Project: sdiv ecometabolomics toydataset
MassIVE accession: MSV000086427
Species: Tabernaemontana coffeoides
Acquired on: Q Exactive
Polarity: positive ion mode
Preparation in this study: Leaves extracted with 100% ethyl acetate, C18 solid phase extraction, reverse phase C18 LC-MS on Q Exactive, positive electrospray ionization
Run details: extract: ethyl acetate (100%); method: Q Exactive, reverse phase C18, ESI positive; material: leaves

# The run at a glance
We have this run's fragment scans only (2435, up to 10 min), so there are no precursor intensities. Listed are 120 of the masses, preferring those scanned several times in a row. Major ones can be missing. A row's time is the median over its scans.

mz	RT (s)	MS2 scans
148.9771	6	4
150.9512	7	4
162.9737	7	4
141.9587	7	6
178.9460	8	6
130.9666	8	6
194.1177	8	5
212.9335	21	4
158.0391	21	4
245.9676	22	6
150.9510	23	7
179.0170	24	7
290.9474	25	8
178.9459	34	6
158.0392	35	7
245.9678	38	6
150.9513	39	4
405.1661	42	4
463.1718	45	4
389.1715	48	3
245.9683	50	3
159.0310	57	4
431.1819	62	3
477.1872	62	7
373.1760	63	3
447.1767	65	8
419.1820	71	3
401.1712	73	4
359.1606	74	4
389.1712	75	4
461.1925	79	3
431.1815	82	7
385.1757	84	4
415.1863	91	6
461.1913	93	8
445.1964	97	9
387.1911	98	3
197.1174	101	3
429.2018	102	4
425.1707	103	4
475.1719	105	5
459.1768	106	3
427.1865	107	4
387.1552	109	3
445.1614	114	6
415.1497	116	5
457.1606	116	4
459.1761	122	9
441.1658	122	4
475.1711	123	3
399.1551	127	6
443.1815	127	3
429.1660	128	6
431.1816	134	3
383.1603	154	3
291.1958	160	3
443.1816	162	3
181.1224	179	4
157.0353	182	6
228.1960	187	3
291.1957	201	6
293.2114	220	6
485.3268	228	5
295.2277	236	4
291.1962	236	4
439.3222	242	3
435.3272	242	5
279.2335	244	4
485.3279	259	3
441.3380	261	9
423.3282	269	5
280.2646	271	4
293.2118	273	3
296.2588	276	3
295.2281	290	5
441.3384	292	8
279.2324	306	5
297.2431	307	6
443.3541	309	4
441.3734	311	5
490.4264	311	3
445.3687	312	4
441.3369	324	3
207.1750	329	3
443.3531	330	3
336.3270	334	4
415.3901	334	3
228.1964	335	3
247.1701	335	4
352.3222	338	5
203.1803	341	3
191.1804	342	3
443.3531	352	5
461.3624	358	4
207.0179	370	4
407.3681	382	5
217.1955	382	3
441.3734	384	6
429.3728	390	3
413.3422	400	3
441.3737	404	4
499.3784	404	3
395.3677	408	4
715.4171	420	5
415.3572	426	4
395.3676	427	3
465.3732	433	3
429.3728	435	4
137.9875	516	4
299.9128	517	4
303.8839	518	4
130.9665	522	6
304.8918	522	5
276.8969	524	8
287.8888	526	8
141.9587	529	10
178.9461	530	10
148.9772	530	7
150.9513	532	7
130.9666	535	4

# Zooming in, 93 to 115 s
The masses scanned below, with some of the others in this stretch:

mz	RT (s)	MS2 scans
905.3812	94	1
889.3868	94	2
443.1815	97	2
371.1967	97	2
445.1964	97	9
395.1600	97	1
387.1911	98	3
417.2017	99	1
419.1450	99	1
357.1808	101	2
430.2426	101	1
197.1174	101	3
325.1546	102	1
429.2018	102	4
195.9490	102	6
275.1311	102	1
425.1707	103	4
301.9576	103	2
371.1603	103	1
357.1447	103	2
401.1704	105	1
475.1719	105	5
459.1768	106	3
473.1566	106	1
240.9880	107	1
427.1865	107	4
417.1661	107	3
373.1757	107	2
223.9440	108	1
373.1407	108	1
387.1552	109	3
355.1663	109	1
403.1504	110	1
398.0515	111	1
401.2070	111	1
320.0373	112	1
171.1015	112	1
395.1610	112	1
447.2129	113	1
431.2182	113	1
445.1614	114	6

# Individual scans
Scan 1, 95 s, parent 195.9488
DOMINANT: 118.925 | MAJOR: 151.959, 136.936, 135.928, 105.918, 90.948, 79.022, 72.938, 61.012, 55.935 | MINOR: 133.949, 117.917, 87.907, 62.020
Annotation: Likely inorganic or metal-containing ion.

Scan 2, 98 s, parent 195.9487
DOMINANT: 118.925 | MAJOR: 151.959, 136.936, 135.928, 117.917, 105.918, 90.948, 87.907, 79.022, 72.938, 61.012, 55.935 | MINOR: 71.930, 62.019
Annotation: Likely inorganic or metal-containing ion.

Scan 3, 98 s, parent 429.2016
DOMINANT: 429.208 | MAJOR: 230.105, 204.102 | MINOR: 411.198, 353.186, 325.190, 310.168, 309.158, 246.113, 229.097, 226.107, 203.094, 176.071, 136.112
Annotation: Fragments with one fitting formula: 136.112 C9H14N+. Tentative formulas, best first: C23H29N2O6+, score 0.26.

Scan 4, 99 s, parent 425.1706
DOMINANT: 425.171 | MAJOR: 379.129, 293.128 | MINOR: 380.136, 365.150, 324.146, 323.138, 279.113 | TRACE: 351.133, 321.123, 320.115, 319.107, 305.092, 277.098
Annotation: Best ion formula, uncertain: C23H25N2O6+.
Peak formulas, by exact mass:
279.113: C17H15N2O2+
293.128: C18H17N2O2+
319.107: C19H15N2O3+
320.115: C16H18NO6+
365.150: C21H21N2O4+ (loss of C2H4O2)
379.129: C21H19N2O5+ (loss of C2H6O)
380.136: C21H20N2O5+•
425.171: C23H25N2O6+ precursor

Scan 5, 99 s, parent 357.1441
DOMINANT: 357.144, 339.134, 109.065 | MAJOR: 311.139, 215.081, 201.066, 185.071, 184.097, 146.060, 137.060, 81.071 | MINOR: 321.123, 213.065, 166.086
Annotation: Ion C19H21N2O5+, likely [M+H]+ of C19H20N2O5; structure open.
Peak formulas, by exact mass:
81.071: C6H9+
109.065: C7H9O+
137.060: C8H9O2+
146.060: C9H8NO+
166.086: C9H12NO2+
184.097: C9H14NO3+
185.071: C11H9N2O+
201.066: C11H9N2O2+
213.065: C12H9N2O2+
215.081: C12H11N2O2+
311.139: C18H19N2O3+ (loss of CH2O2)
321.123: C19H17N2O3+ (loss of 2 H2O)
339.134: C19H19N2O4+ (loss of H2O)
357.144: C19H21N2O5+ precursor

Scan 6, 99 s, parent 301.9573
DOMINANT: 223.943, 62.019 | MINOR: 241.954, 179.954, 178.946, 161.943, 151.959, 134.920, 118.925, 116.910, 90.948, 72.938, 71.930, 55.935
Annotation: Likely inorganic or metal-containing ion.

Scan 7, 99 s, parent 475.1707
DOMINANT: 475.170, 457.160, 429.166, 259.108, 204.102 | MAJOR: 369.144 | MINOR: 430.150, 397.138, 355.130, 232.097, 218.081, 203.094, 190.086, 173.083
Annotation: Ion C23H27N2O9+, likely [M+H]+ of C23H26N2O9; structure open. A better scan would help confirm this.
Peak formulas, by exact mass:
173.083: C11H11NO+•
190.086: C11H12NO2+
203.094: C12H13NO2+•
204.102: C12H14NO2+
218.081: C12H12NO3+
232.097: C13H14NO3+
259.108: C14H15N2O3+
355.130: C19H19N2O5+
397.138: C18H23NO9+•
429.166: C22H25N2O7+ (loss of CH2O2)
430.150: C22H24NO8+ (loss of CH3NO)
457.160: C23H25N2O8+ (loss of H2O)
475.170: C23H27N2O9+ precursor

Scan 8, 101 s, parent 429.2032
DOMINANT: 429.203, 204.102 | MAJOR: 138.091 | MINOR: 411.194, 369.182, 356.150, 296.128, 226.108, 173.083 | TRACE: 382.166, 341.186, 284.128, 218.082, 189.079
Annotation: Ion C23H29N2O6+, likely [M+H]+ of C23H28N2O6; structure open.
Peak formulas, by exact mass:
138.091: C8H12NO+
173.083: C11H11NO+•
204.102: C12H14NO2+
218.082: C12H12NO3+
226.108: C11H16NO4+
284.128: C17H18NO3+
296.128: C18H18NO3+
341.186: C20H25N2O3+ (loss of C3H4O3)
356.150: C20H22NO5+ (loss of C3H7NO)
369.182: C21H25N2O4+ (loss of C2H4O2)
382.166: C22H24NO5+ (loss of CH5NO)
411.194: C23H27N2O5+ (loss of H2O)
429.203: C23H29N2O6+ precursor
Ranked candidates for C23H28N2O6 [M+H]+:
0.13 COC(=O)C1(O)CC2(C(C)=O)CCCN3CCc4c(n1c1cc(OC)c(OC)cc41)C32 (in silico)
0.87 not listed

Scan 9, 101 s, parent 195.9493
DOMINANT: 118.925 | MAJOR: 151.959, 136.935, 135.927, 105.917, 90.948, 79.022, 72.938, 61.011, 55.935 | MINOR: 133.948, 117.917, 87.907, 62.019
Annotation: Likely inorganic or metal-containing ion.

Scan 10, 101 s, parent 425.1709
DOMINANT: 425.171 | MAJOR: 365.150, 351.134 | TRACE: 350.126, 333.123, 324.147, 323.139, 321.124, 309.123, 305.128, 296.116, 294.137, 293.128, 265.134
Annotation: Ion C23H25N2O6+, likely [M+H]+ of C23H24N2O6; structure open.
Peak formulas, by exact mass:
265.134: C17H17N2O+
294.137: C15H20NO5+
296.116: C14H18NO6+
305.128: C19H17N2O2+
309.123: C18H17N2O3+
321.124: C19H17N2O3+
323.139: C19H19N2O3+
333.123: C20H17N2O3+ (loss of C3H8O3)
350.126: C20H18N2O4+•
351.134: C20H19N2O4+ (loss of C3H6O2)
365.150: C21H21N2O4+ (loss of C2H4O2)
425.171: C23H25N2O6+ precursor

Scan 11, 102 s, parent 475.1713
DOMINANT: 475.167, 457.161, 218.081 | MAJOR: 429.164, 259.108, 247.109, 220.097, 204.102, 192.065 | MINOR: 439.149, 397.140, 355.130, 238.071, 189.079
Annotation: Losses from the precursor: H2O to 457.161. Tentative formulas, best first: C21H28N2NaO9+, score 0.14.

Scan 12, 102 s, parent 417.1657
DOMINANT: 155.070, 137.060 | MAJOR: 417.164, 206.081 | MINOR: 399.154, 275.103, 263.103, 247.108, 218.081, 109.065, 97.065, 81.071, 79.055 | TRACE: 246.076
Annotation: Best ion formula, uncertain: C21H25N2O7+.
Peak formulas, by exact mass:
79.055: C6H7+
81.071: C6H9+
97.065: C6H9O+
109.065: C7H9O+
137.060: C8H9O2+
155.070: C8H11O3+
206.081: C11H12NO3+
218.081: C12H12NO3+
247.108: C13H15N2O3+
263.103: C13H15N2O4+
275.103: C14H15N2O4+
417.164: C21H25N2O7+ precursor

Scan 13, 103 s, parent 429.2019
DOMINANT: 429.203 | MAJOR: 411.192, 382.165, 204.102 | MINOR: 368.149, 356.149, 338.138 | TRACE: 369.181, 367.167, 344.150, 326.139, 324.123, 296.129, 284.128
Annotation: Ion C23H29N2O6+, likely [M+H]+ of C23H28N2O6; structure open.
Peak formulas, by exact mass:
204.102: C12H14NO2+
284.128: C17H18NO3+
296.129: C18H18NO3+
324.123: C19H18NO4+
326.139: C19H20NO4+
338.138: C20H20NO4+ (loss of C3H9NO2)
344.150: C19H22NO5+ (loss of C4H7NO)
356.149: C20H22NO5+ (loss of C3H7NO)
367.167: C21H23N2O4+ (loss of C2H6O2)
368.149: C21H22NO5+ (loss of C2H7NO)
369.181: C21H25N2O4+ (loss of C2H4O2)
382.165: C22H24NO5+ (loss of CH5NO)
411.192: C23H27N2O5+ (loss of H2O)
429.203: C23H29N2O6+ precursor

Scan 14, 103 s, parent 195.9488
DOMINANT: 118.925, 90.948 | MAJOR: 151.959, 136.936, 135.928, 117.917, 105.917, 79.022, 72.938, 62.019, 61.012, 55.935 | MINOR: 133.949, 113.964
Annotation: Likely inorganic or metal-containing ion.

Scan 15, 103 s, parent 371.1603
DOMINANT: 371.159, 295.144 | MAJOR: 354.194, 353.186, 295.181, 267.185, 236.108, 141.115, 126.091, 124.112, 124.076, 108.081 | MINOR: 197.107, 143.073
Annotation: Best ion formula, uncertain: C20H23N2O5+.
Peak formulas, by exact mass:
108.081: C7H10N+
124.076: C7H10NO+
124.112: C8H14N+
126.091: C7H12NO+
143.073: C10H9N+•
197.107: C13H13N2+
236.108: C16H14NO+
295.144: C18H19N2O2+ (loss of C2H4O3)
371.159: C20H23N2O5+ precursor

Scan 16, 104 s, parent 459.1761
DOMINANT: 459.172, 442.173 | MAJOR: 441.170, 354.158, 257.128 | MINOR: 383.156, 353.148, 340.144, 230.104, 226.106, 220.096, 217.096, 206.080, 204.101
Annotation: Tentative formulas, best first: C23H27N2O8+, score 0.18.

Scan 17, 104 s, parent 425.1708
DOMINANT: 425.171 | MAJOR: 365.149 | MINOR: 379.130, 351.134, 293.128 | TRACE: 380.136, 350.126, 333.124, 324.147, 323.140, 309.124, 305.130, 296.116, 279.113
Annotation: Ion formula C23H25N2O6+; adduct and structure open.
Peak formulas, by exact mass:
279.113: C17H15N2O2+
293.128: C18H17N2O2+
305.130: C19H17N2O2+
309.124: C18H17N2O3+
323.140: C19H19N2O3+
333.124: C20H17N2O3+ (loss of C3H8O3)
351.134: C20H19N2O4+ (loss of C3H6O2)
365.149: C21H21N2O4+ (loss of C2H4O2)
379.130: C21H19N2O5+ (loss of C2H6O)
425.171: C23H25N2O6+ precursor

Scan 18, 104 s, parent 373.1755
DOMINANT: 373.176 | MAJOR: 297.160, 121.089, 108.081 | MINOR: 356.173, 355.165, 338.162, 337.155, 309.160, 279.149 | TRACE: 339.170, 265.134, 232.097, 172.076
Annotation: Best ion formula, uncertain: C20H25N2O5+.
Peak formulas, by exact mass:
108.081: C7H10N+
172.076: C11H10NO+
232.097: C13H14NO3+
265.134: C17H17N2O+
279.149: C18H19N2O+ (loss of C2H6O4)
297.160: C18H21N2O2+ (loss of C2H4O3)
309.160: C19H21N2O2+ (loss of CH2O2 + H2O)
337.155: C20H21N2O3+ (loss of 2 H2O)
338.162: C20H22N2O3+•
355.165: C20H23N2O4+ (loss of H2O)
356.173: C20H24N2O4+•
373.176: C20H25N2O5+ precursor

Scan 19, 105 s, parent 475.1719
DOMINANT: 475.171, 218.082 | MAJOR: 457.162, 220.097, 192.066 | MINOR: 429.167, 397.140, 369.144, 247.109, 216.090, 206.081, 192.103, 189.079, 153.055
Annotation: Ion C23H27N2O9+, likely [M+H]+ of C23H26N2O9; structure open.
Peak formulas, by exact mass:
153.055: C8H9O3+
189.079: C11H11NO2+•
192.066: C10H10NO3+
192.103: C11H14NO2+
206.081: C11H12NO3+
218.082: C12H12NO3+
220.097: C12H14NO3+
247.109: C13H15N2O3+
369.144: C20H21N2O5+
397.140: C21H21N2O6+ (loss of C2H6O3)
429.167: C22H25N2O7+ (loss of CH2O2)
457.162: C23H25N2O8+ (loss of H2O)
475.171: C23H27N2O9+ precursor

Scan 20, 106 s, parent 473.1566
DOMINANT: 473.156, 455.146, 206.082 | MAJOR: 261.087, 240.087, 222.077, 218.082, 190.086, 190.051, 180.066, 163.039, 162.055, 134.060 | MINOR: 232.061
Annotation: Losses from the precursor: H2O to 455.146. Tentative formulas, best first: C23H25N2O9+, score 0.68; C24H29N2O4S2+, score 0.21. The first would be C23H24N2O9 as [M+H]+. Assuming C23H25N2O9+: peaks explained: 455.146 C23H23N2O8+, 261.087 C13H13N2O4+, 240.087 C11H14NO5+, 232.061 C12H10NO4+, 222.077 C11H12NO4+, 218.082 C12H12NO3+, 206.082 C11H12NO3+, 190.086 C11H12NO2+, 190.051 C10H8NO3+, 180.066 C9H10NO3+, 163.039 C9H7O3+, 162.055 C9H8NO2+, 134.060 C8H8NO+.

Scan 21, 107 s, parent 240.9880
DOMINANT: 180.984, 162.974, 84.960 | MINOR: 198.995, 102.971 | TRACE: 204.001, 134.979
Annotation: Likely inorganic or metal-containing ion.

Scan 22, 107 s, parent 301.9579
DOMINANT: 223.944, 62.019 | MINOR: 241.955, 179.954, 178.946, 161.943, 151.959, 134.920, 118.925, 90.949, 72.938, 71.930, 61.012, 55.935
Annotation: Likely inorganic or metal-containing ion.

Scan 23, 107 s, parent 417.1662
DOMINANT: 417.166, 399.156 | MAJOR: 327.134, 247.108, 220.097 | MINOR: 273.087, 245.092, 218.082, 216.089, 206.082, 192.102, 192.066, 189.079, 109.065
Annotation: Ion C21H25N2O7+, likely [M+H]+ of C21H24N2O7; structure open.
Peak formulas, by exact mass:
109.065: C7H9O+
189.079: C11H11NO2+•
192.066: C10H10NO3+
192.102: C11H14NO2+
206.082: C11H12NO3+
216.089: C9H14NO5+
218.082: C12H12NO3+
220.097: C12H14NO3+
245.092: C13H13N2O3+
247.108: C13H15N2O3+
273.087: C14H13N2O4+
327.134: C18H19N2O4+ (loss of C3H6O3)
399.156: C21H23N2O6+ (loss of H2O)
417.166: C21H25N2O7+ precursor

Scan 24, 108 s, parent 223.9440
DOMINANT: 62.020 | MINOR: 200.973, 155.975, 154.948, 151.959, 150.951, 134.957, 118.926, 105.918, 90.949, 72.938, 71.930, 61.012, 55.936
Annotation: Likely inorganic or metal-containing ion.

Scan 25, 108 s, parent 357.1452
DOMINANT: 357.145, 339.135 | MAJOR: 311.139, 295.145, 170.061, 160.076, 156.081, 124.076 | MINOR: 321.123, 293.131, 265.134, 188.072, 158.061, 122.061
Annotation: Ion formula C19H21N2O5+; adduct and structure open. Possibly formed in the source.
Peak formulas, by exact mass:
122.061: C7H8NO+
124.076: C7H10NO+
156.081: C11H10N+
158.061: C10H8NO+
160.076: C10H10NO+
170.061: C11H8NO+
188.072: C11H10NO2+
265.134: C17H17N2O+ (loss of C2H4O4)
293.131: C18H17N2O2+ (loss of CH2O2 + H2O)
295.145: C18H19N2O2+ (loss of CH2O3)
311.139: C18H19N2O3+ (loss of CH2O2)
321.123: C19H17N2O3+ (loss of 2 H2O)
339.135: C19H19N2O4+ (loss of H2O)
357.145: C19H21N2O5+ precursor

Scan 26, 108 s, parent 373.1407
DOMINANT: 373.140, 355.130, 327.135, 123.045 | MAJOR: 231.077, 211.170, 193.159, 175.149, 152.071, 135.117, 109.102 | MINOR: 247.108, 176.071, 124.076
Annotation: Ion C19H21N2O6+, likely [M+H]+ of C19H20N2O6; structure open.
Peak formulas, by exact mass:
109.102: C8H13+
123.045: C7H7O2+
124.076: C7H10NO+
135.117: C10H15+
152.071: C8H10NO2+
176.071: C10H10NO2+
231.077: C12H11N2O3+
247.108: C13H15N2O3+
327.135: C18H19N2O4+ (loss of CH2O2)
355.130: C19H19N2O5+ (loss of H2O)
373.140: C19H21N2O6+ precursor

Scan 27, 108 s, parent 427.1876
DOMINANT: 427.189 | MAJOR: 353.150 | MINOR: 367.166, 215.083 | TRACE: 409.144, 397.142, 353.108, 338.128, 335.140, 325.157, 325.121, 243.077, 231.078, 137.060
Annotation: Ion C23H27N2O6+, likely [M+H]+ of C23H26N2O6; structure open.
Peak formulas, by exact mass:
137.060: C8H9O2+
215.083: C12H11N2O2+
231.078: C12H11N2O3+
243.077: C13H11N2O3+
325.121: C18H17N2O4+
325.157: C19H21N2O3+
335.140: C20H19N2O3+ (loss of C3H8O3)
353.150: C20H21N2O4+ (loss of C3H6O2)
367.166: C21H23N2O4+ (loss of C2H4O2)
397.142: C21H21N2O6+ (loss of C2H6)
427.189: C23H27N2O6+ precursor

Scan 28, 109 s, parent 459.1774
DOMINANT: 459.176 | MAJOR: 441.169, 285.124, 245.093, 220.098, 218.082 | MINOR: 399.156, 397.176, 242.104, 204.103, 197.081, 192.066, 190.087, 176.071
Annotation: Ion C23H27N2O8+, likely [M+H]+ of C23H26N2O8; structure open.
Peak formulas, by exact mass:
176.071: C10H10NO2+
190.087: C11H12NO2+
192.066: C10H10NO3+
197.081: C10H13O4+
204.103: C12H14NO2+
218.082: C12H12NO3+
220.098: C12H14NO3+
242.104: C11H16NO5+
245.093: C13H13N2O3+
285.124: C16H17N2O3+
397.176: C22H25N2O5+ (loss of CH2O3)
399.156: C21H23N2O6+ (loss of C2H4O2)
441.169: C23H25N2O7+ (loss of H2O)
459.176: C23H27N2O8+ precursor

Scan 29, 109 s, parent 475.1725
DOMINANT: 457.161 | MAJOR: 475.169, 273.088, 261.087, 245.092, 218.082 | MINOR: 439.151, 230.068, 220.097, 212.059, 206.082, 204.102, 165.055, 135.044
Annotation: Best ion formula, uncertain: C23H27N2O9+.
Peak formulas, by exact mass:
135.044: C8H7O2+
165.055: C9H9O3+
204.102: C12H14NO2+
206.082: C11H12NO3+
218.082: C12H12NO3+
220.097: C12H14NO3+
230.068: C9H12NO6+
245.092: C13H13N2O3+
261.087: C13H13N2O4+
273.088: C14H13N2O4+
439.151: C23H23N2O7+ (loss of 2 H2O)
457.161: C23H25N2O8+ (loss of H2O)
475.169: C23H27N2O9+ precursor

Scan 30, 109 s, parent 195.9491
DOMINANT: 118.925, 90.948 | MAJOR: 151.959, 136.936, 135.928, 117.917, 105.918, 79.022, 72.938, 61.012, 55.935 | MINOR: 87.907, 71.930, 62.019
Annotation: Likely inorganic or metal-containing ion.

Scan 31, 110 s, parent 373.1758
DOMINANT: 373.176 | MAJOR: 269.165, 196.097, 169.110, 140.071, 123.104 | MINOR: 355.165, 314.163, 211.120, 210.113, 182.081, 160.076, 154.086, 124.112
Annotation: Ion C20H25N2O5+, likely [M+H]+ of C20H24N2O5; structure open.
Peak formulas, by exact mass:
124.112: C8H14N+
140.071: C7H10NO2+
154.086: C8H12NO2+
160.076: C10H10NO+
182.081: C9H12NO3+
196.097: C10H14NO3+
210.113: C11H16NO3+
211.120: C11H17NO3+•
269.165: C17H21N2O+
314.163: C18H22N2O3+•
355.165: C20H23N2O4+ (loss of H2O)
373.176: C20H25N2O5+ precursor

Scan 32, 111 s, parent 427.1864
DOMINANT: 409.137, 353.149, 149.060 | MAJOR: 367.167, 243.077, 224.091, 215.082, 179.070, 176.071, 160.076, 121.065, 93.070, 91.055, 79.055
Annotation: Losses from the precursor: C2H4O2 to 367.167. Fragments with one fitting formula: 93.070 C7H9+, 91.055 C7H7+, 79.055 C6H7+.

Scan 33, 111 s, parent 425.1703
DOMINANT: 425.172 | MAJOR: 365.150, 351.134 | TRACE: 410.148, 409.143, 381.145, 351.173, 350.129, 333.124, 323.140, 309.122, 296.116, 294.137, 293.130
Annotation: Ion C23H25N2O6+, likely [M+H]+ of C23H24N2O6; structure open.
Peak formulas, by exact mass:
293.130: C18H17N2O2+
296.116: C14H18NO6+
323.140: C19H19N2O3+
333.124: C20H17N2O3+ (loss of C3H8O3)
351.134: C20H19N2O4+ (loss of C3H6O2)
351.173: C21H23N2O3+ (loss of C2H2O3)
365.150: C21H21N2O4+ (loss of C2H4O2)
381.145: C21H21N2O5+ (loss of C2H4O)
409.143: C22H21N2O6+ (loss of CH4)
425.172: C23H25N2O6+ precursor

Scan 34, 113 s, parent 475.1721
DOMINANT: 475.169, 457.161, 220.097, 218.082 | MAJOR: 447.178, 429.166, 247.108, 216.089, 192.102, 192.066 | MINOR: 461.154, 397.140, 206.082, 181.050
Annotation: Ion C23H27N2O9+, likely [M+H]+ of C23H26N2O9; structure open.
Peak formulas, by exact mass:
181.050: C9H9O4+
192.066: C10H10NO3+
192.102: C11H14NO2+
206.082: C11H12NO3+
216.089: C9H14NO5+
218.082: C12H12NO3+
220.097: C12H14NO3+
247.108: C13H15N2O3+
397.140: C21H21N2O6+ (loss of C2H6O3)
429.166: C22H25N2O7+ (loss of CH2O2)
447.178: C22H27N2O8+ (loss of CO)
457.161: C23H25N2O8+ (loss of H2O)
475.169: C23H27N2O9+ precursor

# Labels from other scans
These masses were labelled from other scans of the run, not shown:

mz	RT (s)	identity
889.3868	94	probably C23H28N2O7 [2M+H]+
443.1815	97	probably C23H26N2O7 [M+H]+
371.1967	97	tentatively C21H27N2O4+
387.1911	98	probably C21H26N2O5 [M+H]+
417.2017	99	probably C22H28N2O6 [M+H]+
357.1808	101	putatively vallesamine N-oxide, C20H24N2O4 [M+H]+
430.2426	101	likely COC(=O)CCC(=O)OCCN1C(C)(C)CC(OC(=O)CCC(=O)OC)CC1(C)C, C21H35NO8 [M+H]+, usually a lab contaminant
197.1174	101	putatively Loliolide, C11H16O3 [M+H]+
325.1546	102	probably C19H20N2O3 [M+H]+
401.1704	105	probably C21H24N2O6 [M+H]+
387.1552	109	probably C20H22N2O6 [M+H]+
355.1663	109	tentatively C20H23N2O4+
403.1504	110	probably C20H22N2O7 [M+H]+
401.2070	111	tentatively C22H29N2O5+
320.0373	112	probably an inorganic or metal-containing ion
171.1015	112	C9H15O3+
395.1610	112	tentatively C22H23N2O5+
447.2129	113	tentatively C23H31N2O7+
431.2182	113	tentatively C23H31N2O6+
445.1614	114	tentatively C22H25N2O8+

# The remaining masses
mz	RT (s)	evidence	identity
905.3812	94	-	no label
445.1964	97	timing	probably [M+H]+ of the molecule that gives 889.3868 (C23H28N2O7)
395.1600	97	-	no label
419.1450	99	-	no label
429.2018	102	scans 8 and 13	probably C23H28N2O6 [M+H]+
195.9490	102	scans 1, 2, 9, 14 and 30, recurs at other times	probably an inorganic or metal-containing ion (perhaps background, or a peak's tail)
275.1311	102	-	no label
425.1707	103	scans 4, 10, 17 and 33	probably C23H24N2O6 [M+H]+
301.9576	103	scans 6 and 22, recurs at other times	probably an inorganic or metal-containing ion (perhaps background, or a peak's tail)
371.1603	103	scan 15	tentatively C20H23N2O5+
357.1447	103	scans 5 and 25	probably C19H20N2O5 [M+H]+
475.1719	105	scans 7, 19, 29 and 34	probably C23H26N2O9 [M+H]+
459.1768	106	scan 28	probably C23H26N2O8 [M+H]+
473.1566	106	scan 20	no label
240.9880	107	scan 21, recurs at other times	probably an inorganic or metal-containing ion (perhaps background, or a peak's tail)
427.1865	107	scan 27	probably C23H26N2O6 [M+H]+
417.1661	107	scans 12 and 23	probably C21H24N2O7 [M+H]+
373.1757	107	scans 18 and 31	probably C20H24N2O5 [M+H]+
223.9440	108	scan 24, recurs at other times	probably an inorganic or metal-containing ion (perhaps background, or a peak's tail)
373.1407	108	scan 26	probably C19H20N2O6 [M+H]+
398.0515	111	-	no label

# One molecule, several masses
- At 94 s, 2 masses probably come from one molecule, C23H28N2O7: 889.3868 [2M+H]+ and 445.1964 [M+H]+.